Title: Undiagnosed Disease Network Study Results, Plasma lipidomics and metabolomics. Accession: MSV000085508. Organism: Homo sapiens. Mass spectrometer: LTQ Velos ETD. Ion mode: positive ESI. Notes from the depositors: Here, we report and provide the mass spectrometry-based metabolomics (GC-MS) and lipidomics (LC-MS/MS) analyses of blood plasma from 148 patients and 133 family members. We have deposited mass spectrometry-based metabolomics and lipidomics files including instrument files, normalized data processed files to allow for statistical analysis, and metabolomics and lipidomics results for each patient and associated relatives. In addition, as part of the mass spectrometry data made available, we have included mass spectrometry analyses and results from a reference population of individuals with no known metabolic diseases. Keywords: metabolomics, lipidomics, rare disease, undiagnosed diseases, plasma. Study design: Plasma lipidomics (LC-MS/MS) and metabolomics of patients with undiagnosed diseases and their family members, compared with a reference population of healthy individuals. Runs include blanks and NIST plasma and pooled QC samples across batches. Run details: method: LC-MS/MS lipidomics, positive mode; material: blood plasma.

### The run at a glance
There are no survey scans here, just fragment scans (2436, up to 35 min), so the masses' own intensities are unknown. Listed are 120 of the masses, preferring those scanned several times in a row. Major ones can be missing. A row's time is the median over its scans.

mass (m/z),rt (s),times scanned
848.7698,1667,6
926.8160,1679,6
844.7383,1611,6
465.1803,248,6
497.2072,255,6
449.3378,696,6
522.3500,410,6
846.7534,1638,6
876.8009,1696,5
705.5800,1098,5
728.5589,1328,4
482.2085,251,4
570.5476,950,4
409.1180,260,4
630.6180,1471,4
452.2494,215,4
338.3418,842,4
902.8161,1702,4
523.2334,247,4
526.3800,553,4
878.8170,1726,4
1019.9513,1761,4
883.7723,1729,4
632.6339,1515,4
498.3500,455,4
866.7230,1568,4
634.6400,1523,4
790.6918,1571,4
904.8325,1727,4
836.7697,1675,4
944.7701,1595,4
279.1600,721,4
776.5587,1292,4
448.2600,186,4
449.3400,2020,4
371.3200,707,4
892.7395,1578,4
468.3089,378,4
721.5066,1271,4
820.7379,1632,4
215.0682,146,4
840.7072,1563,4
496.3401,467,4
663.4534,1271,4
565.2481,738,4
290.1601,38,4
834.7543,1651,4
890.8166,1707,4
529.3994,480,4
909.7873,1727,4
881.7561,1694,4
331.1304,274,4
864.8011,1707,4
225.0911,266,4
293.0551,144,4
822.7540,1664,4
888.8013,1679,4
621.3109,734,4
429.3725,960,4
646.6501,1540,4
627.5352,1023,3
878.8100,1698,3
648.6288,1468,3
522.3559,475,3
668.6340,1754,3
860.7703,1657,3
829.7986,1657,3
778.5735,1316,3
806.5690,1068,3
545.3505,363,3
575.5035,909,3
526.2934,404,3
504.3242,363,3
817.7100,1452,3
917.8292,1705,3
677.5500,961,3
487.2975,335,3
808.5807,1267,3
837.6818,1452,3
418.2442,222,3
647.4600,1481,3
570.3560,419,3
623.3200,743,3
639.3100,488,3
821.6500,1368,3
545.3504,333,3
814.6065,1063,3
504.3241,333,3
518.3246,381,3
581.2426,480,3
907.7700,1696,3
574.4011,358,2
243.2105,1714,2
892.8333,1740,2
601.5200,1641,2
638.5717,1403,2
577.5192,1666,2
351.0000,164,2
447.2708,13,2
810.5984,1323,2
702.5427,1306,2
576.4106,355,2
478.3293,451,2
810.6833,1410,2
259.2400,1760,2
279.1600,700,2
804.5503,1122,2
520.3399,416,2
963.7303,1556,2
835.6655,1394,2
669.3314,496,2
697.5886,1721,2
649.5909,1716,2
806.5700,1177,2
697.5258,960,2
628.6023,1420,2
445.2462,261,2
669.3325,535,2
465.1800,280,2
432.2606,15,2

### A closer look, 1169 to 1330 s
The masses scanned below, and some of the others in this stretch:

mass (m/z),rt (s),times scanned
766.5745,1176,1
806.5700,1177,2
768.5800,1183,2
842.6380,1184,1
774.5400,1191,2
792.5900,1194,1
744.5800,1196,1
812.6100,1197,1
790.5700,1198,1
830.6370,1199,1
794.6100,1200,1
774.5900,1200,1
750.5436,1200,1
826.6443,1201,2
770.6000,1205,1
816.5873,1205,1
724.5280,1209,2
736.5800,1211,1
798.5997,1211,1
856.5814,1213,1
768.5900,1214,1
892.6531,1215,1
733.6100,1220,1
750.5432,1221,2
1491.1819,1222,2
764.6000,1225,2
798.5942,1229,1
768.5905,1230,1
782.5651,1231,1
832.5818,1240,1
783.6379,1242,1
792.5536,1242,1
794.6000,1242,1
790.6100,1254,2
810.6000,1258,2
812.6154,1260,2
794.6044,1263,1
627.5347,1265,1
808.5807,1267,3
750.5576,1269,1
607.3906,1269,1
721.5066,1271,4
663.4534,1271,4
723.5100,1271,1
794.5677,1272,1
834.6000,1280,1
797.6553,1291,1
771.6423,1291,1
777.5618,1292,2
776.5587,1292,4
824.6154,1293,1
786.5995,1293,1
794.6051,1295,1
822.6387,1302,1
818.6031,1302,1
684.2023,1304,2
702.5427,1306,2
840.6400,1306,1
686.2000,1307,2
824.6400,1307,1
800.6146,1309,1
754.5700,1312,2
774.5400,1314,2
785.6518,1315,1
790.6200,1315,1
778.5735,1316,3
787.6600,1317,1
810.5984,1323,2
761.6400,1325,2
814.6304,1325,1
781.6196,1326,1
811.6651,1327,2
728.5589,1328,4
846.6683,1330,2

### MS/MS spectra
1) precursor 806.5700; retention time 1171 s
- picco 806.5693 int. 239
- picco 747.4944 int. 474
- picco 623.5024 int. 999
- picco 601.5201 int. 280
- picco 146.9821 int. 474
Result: Probably PC 36:3, C44H82NO8P, as [M+Na]+. (p = 0.83).
Peak formulas, by exact mass: 146.9821 C2H5NaO4P+; 747.4944 C41H73NaO8P+ (loss of C3H9N); 806.5693 C44H82NNaO8P+ precursor

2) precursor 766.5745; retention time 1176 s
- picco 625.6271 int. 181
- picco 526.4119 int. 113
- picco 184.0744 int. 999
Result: Lipid: PC O-36:5 (C44H80NO7P, [M+H]+).
Peak formulas, by exact mass: 184.0744 C5H15NO4P+

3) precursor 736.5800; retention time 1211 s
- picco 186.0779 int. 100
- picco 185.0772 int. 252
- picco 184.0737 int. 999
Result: A weak lead: PC O-32:0;O, C40H82NO8P, [M+H]+. (p = 0.83).
Peak formulas, by exact mass: 184.0737 C5H15NO4P+

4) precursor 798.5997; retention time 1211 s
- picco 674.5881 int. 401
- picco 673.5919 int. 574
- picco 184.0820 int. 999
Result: Tentative composition C45H85NO8P+. A better scan would help confirm this.

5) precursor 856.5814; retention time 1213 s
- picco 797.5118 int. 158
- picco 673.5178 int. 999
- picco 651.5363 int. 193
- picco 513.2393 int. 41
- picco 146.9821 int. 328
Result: A weak lead: PC 40:6, C48H84NO8P, [M+Na]+. (p = 0.61).
Peak formulas, by exact mass: 146.9821 C2H5NaO4P+; 513.2393 C27H39NaO6P+; 797.5118 C45H75NaO8P+ (loss of C3H9N)

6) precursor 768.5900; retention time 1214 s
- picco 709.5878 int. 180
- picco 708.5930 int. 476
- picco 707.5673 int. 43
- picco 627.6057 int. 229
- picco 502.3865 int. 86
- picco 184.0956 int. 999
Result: Tentative composition C44H83NO7P+.

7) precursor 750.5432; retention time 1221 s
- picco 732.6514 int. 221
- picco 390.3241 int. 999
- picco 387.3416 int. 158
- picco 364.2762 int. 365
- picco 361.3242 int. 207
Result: Tentative composition C43H77NO7P+. A better scan would help confirm this. (p = 0.76)

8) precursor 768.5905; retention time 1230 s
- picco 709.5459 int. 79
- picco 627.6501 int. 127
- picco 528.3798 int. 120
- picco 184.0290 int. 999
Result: Probably PC 36:2, C44H84NO8P, as [M+H-H2O]+. A better scan would help confirm this. (p = 0.70).
Peak formulas, by exact mass: 184.0290 C8H9O3P+•; 528.3798 C29H55NO5P+

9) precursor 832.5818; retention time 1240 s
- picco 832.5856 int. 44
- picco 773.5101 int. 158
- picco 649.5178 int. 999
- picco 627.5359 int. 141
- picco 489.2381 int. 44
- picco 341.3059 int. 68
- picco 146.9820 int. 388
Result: A weak lead: PC 38:4, C46H84NO8P, [M+Na]+. (p = 0.50).
Peak formulas, by exact mass: 146.9820 C2H5NaO4P+; 341.3059 C21H41O3+; 489.2381 C25H39NaO6P+; 773.5101 C43H75NaO8P+ (loss of C3H9N); 832.5856 C46H84NNaO8P+ precursor

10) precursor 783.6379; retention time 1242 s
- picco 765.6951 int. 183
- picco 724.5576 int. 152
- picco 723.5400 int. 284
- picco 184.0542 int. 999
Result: Tentative composition C45H88N2O6P+. A better scan would help confirm this. Much of the strong signal is not assigned to this ion.

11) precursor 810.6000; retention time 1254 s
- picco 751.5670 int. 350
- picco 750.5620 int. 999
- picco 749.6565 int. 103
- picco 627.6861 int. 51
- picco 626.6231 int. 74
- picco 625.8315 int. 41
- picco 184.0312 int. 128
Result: Tentative composition C46H85NO8P+.

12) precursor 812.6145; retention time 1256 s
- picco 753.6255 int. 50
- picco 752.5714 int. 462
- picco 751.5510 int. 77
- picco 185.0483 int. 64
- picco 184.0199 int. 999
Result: Tentative composition C44H88NNaO8P+. A better scan would help confirm this.

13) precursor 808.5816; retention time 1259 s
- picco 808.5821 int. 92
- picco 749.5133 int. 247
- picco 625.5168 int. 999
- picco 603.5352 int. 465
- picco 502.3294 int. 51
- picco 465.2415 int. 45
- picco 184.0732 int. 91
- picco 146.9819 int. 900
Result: Tentative composition C44H84NNaO8P+. (p = 0.64). Class: Glycerophospholipids.
Peak formulas, by exact mass: 146.9819 C2H5NaO4P+; 749.5133 C41H75NaO8P+ (loss of C3H9N); 808.5821 C44H84NNaO8P+ precursor

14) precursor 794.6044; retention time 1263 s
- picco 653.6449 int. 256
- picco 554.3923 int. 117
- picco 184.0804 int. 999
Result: Tentative composition C46H85NO7P+. A better scan would help confirm this.

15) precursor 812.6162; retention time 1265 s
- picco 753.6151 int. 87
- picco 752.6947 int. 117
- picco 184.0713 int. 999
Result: The ion is C46H87NO8P+. A better scan would help confirm this.

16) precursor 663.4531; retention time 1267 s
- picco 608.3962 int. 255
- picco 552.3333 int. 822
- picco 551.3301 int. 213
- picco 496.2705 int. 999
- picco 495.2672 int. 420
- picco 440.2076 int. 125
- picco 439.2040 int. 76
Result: Likely Tris(2,4-di-tert-butylphenyl)phosphate, CC(C)(C)c1ccc(OP(=O)(Oc2ccc(C(C)(C)C)cc2C(C)(C)C)Oc2ccc(C(C)(C)C)cc2C(C)(C)C)c(C(C)(C)C)c1 (C42H63O4P, [M+H]+).

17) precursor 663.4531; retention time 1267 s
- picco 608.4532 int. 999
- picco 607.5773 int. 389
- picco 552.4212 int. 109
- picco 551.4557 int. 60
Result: The ion is C42H64O4P+. A better scan would help confirm this. Much of the strong signal is not assigned to this ion.

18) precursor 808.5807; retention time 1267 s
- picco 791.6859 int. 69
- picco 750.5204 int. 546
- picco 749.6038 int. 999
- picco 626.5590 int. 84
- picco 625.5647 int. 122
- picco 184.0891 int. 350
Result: Tentative composition C44H84NNaO8P+. (p = 0.75). Class: Glycerophospholipids. A better scan would help confirm this.
Peak formulas, by exact mass: 625.5647 C37H79NaO3P+; 626.5590 C36H78NNaO3P+; 750.5204 C41H76NaO8P+•

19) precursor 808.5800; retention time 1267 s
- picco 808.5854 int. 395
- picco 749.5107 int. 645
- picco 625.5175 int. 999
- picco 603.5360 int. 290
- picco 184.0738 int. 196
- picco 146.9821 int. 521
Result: Tentative composition C44H84NNaO8P+. (p = 0.64). Class: Glycerophospholipids.
Peak formulas, by exact mass: 146.9821 C2H5NaO4P+; 749.5107 C41H75NaO8P+ (loss of C3H9N); 808.5854 C44H84NNaO8P+ precursor

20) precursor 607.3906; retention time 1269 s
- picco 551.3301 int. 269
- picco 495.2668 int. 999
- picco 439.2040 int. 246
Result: Likely formula C38H55O4P ([M+H]+, ion C38H56O4P+). (p = 0.88). Class: Organic phosphoric acids and derivatives.
Peak formulas, by exact mass: 439.2040 C26H32O4P+; 495.2668 C30H40O4P+; 551.3301 C34H48O4P+ (loss of C4H8)
Chance of each structure for C38H55O4P [M+H]+: CC(C)(C)c1ccc(OP(=O)(Oc2ccc(C(C)(C)C)cc2C(C)(C)C)Oc2ccc(C(C)(C)C)cc2C(C)(C)C)cc1 (in silico), p=0.16; (2-tert-butylphenyl) bis(2,4-ditert-butylphenyl) phosphate, CC(C)(C)c1ccc(OP(=O)(Oc2ccccc2C(C)(C)C)Oc2ccc(C(C)(C)C)cc2C(C)(C)C)c(C(C)(C)C)c1, p=0.04; not listed, p=0.80

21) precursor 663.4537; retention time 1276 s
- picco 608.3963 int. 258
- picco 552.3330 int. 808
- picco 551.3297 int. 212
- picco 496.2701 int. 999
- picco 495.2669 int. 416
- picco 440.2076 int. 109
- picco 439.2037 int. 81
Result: Likely Tris(2,4-di-tert-butylphenyl)phosphate, CC(C)(C)c1ccc(OP(=O)(Oc2ccc(C(C)(C)C)cc2C(C)(C)C)Oc2ccc(C(C)(C)C)cc2C(C)(C)C)c(C(C)(C)C)c1 (C42H63O4P, [M+H]+).

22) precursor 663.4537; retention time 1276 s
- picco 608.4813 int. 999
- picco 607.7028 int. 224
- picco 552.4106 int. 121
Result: The ion is C42H64O4P+. A better scan would help confirm this.

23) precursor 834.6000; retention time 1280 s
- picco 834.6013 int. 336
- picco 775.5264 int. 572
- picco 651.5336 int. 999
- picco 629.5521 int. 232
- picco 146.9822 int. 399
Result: Tentative composition C46H86NNaO8P+. (p = 0.59).
Peak formulas, by exact mass: 146.9822 C2H5NaO4P+; 775.5264 C43H77NaO8P+ (loss of C3H9N); 834.6013 C46H86NNaO8P+ precursor

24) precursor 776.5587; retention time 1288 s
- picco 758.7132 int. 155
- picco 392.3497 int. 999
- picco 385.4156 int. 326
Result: The ion is C45H79NO7P+. A better scan would help confirm this.

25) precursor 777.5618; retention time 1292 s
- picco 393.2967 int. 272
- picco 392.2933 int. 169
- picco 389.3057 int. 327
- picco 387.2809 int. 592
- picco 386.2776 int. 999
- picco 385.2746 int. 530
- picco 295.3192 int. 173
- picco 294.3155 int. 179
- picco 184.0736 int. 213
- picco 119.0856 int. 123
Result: Tentative composition C45H79NO7P+. The selected precursor is its M+1 isotope peak. (p = 0.90)

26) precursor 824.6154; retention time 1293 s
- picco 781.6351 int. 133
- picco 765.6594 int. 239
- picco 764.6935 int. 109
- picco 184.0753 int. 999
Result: Tentative composition C47H87NO8P+.
Peak formulas, by exact mass: 184.0753 C12H10NO+

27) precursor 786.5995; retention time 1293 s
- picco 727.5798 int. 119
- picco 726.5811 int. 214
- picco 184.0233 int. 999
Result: Tentative composition C44H85NO8P+. (p = 0.72). Class: Glycerophospholipids.
Peak formulas, by exact mass: 184.0233 C7H6NO5+; 726.5811 C42H81NO6P+ (loss of C2H4O2)

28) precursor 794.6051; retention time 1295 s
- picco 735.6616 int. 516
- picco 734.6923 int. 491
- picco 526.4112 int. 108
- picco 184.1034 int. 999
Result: Tentative composition C46H85NO7P+. Much of the strong signal is not assigned to this ion.

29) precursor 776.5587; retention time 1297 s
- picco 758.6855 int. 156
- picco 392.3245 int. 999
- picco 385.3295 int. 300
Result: The ion is C45H79NO7P+. A better scan would help confirm this. Much of the strong signal is not assigned to this ion.

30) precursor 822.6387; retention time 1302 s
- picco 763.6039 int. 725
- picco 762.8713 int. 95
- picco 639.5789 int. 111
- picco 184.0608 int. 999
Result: A weak lead: PC O-40:5, C48H88NO7P, [M+H]+. A better scan would help confirm this. (p = 0.52).
Peak formulas, by exact mass: 184.0608 C8H10NO4+; 763.6039 C46H84O6P+ (loss of C2H5NO)

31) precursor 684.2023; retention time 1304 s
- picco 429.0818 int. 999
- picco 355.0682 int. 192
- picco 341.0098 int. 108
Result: Likely siloxane background ion. A better scan would help confirm this. (p = 0.93)

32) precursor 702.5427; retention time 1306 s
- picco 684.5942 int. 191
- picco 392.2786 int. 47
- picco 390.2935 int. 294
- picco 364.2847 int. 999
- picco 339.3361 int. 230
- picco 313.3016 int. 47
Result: Tentative composition C39H77NO7P+. (p = 0.72). Class: Glycerophospholipids. A better scan would help confirm this.
Peak formulas, by exact mass: 364.2847 C22H38NO3+

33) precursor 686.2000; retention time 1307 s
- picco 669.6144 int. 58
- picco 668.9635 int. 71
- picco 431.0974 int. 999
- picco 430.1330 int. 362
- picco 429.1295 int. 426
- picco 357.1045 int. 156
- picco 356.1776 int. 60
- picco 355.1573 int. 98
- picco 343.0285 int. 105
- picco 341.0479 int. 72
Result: Likely siloxane background ion. A better scan would help confirm this. (p = 0.93)

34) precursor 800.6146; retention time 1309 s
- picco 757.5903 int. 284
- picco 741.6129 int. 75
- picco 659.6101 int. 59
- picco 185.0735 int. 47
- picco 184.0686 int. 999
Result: Tentative composition C45H87NO8P+. Much of the strong signal is not assigned to this ion.

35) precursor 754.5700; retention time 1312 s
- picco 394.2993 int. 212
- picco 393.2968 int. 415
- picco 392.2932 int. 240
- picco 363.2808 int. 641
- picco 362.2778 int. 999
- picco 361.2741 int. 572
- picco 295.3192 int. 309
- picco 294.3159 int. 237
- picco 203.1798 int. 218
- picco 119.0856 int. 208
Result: Low-mass fragments fit 119.0856 C9H11+.

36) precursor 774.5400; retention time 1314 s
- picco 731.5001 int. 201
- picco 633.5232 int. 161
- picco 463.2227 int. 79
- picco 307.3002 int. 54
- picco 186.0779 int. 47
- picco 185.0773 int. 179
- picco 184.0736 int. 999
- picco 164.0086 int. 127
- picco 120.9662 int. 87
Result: Tentative composition C43H78NNaO7P+. A better scan would help confirm this. (p = 0.64).
Peak formulas, by exact mass: 164.0086 C2H8NNaO4P+; 307.3002 C21H39O+; 463.2227 C23H37NaO6P+; 731.5001 C41H73NaO7P+ (loss of C2H5N)

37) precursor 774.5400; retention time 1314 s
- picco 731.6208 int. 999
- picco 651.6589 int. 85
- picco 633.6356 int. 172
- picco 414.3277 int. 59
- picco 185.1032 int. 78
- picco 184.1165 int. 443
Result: Tentative composition C45H77NO7P+. A better scan would help confirm this. Much of the strong signal is not assigned to this ion.

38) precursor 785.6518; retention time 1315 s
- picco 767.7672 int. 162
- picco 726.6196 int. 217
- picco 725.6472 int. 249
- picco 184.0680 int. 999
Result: Tentative composition C45H90N2O6P+. A better scan would help confirm this.

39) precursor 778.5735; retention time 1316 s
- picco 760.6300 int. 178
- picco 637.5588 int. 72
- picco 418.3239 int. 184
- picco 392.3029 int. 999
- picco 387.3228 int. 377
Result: The ion is C45H81NO7P+. A better scan would help confirm this.

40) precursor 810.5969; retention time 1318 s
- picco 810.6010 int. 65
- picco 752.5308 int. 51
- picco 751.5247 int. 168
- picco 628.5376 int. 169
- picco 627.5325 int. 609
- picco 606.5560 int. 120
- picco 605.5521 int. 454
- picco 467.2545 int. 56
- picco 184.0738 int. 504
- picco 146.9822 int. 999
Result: Tentative composition C44H86NNaO8P+. A better scan would help confirm this. (p = 0.90).
Peak formulas, by exact mass: 146.9822 C2H5NaO4P+; 467.2545 C23H41NaO6P+; 751.5247 C41H77NaO8P+ (loss of C3H9N); 810.6010 C44H86NNaO8P+ precursor

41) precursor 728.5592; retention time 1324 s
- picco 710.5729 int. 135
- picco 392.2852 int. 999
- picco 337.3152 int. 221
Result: Tentative composition C41H79NO7P+. (p = 0.85)

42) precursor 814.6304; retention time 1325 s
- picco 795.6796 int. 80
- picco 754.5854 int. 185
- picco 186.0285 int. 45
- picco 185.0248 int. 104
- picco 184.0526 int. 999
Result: Likely formula C46H88NO8P ([M+H]+, ion C46H89NO8P+). A better scan would help confirm this. (p = 0.75).
Peak formulas, by exact mass: 185.0248 C7H8NO3P+•; 754.5854 C44H83O7P+•

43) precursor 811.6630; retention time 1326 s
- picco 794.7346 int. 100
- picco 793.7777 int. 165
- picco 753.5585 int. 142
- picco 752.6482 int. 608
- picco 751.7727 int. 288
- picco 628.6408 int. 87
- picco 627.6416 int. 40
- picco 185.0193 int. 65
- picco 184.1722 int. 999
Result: Tentative composition C47H92N2O6P+. A better scan would help confirm this. Much of the strong signal is not assigned to this ion.

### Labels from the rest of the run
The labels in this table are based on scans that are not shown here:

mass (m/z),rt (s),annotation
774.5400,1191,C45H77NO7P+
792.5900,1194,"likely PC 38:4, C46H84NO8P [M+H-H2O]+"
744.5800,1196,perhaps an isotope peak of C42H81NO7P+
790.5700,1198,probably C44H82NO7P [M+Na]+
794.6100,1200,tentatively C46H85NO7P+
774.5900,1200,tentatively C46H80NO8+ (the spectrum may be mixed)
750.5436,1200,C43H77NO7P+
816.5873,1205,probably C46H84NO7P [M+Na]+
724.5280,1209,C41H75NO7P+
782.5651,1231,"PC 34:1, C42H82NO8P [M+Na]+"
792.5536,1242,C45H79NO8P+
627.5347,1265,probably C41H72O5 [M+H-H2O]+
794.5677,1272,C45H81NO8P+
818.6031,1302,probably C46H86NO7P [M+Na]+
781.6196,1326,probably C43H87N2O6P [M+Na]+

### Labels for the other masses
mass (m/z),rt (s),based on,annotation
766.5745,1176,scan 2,"PC O-36:5, C44H80NO7P [M+H]+"
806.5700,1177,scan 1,"likely PC 36:3, C44H82NO8P [M+Na]+"
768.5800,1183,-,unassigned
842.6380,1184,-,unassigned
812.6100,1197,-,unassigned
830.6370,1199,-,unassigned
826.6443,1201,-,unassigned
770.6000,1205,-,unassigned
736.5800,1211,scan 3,"tentatively PC O-32:0;O, C40H82NO8P [M+H]+"
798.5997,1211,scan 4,tentatively C45H85NO8P+
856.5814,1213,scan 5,"tentatively PC 40:6, C48H84NO8P [M+Na]+"
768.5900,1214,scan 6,tentatively C44H83NO7P+
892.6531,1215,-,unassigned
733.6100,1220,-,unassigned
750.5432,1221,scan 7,tentatively C43H77NO7P+
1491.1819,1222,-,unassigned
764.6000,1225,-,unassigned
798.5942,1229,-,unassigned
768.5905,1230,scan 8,"likely PC 36:2, C44H84NO8P [M+H-H2O]+"
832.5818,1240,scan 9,"tentatively PC 38:4, C46H84NO8P [M+Na]+"
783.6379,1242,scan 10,tentatively C45H88N2O6P+ (the spectrum may be mixed)
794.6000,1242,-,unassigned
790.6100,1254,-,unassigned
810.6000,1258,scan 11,tentatively C46H85NO8P+
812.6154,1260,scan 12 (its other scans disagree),tentatively C44H88NNaO8P+
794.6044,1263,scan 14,tentatively C46H85NO7P+
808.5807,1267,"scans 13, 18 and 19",tentatively C44H84NNaO8P+
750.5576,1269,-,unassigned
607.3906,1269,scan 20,probably C38H55O4P [M+H]+
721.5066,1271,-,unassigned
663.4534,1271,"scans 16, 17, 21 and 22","likely Tris(2,4-di-tert-butylphenyl)phosphate, C42H63O4P [M+H]+, usually a lab contaminant"
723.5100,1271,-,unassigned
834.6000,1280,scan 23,tentatively C46H86NNaO8P+
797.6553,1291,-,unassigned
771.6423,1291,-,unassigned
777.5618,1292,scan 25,perhaps an isotope peak of C45H79NO7P+
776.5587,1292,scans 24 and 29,probably C45H79NO7P+
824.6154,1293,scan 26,tentatively C47H87NO8P+
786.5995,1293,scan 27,tentatively C44H85NO8P+
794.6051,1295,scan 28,tentatively C46H85NO7P+ (the spectrum may be mixed)
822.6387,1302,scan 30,"tentatively PC O-40:5, C48H88NO7P [M+H]+"
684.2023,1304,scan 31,probably a siloxane background ion
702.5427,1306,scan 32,tentatively C39H77NO7P+
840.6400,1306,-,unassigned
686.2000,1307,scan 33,probably a siloxane background ion
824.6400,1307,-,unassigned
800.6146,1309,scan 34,tentatively C45H87NO8P+ (the spectrum may be mixed)
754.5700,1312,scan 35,unassigned
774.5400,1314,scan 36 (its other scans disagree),tentatively C43H78NNaO7P+
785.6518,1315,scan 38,tentatively C45H90N2O6P+
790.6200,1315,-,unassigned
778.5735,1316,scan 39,probably C45H81NO7P+
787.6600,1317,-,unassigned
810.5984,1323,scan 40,tentatively C44H86NNaO8P+
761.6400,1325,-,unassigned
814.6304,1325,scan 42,probably C46H88NO8P [M+H]+
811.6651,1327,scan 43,tentatively C47H92N2O6P+ (the spectrum may be mixed)
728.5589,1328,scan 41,tentatively C41H79NO7P+
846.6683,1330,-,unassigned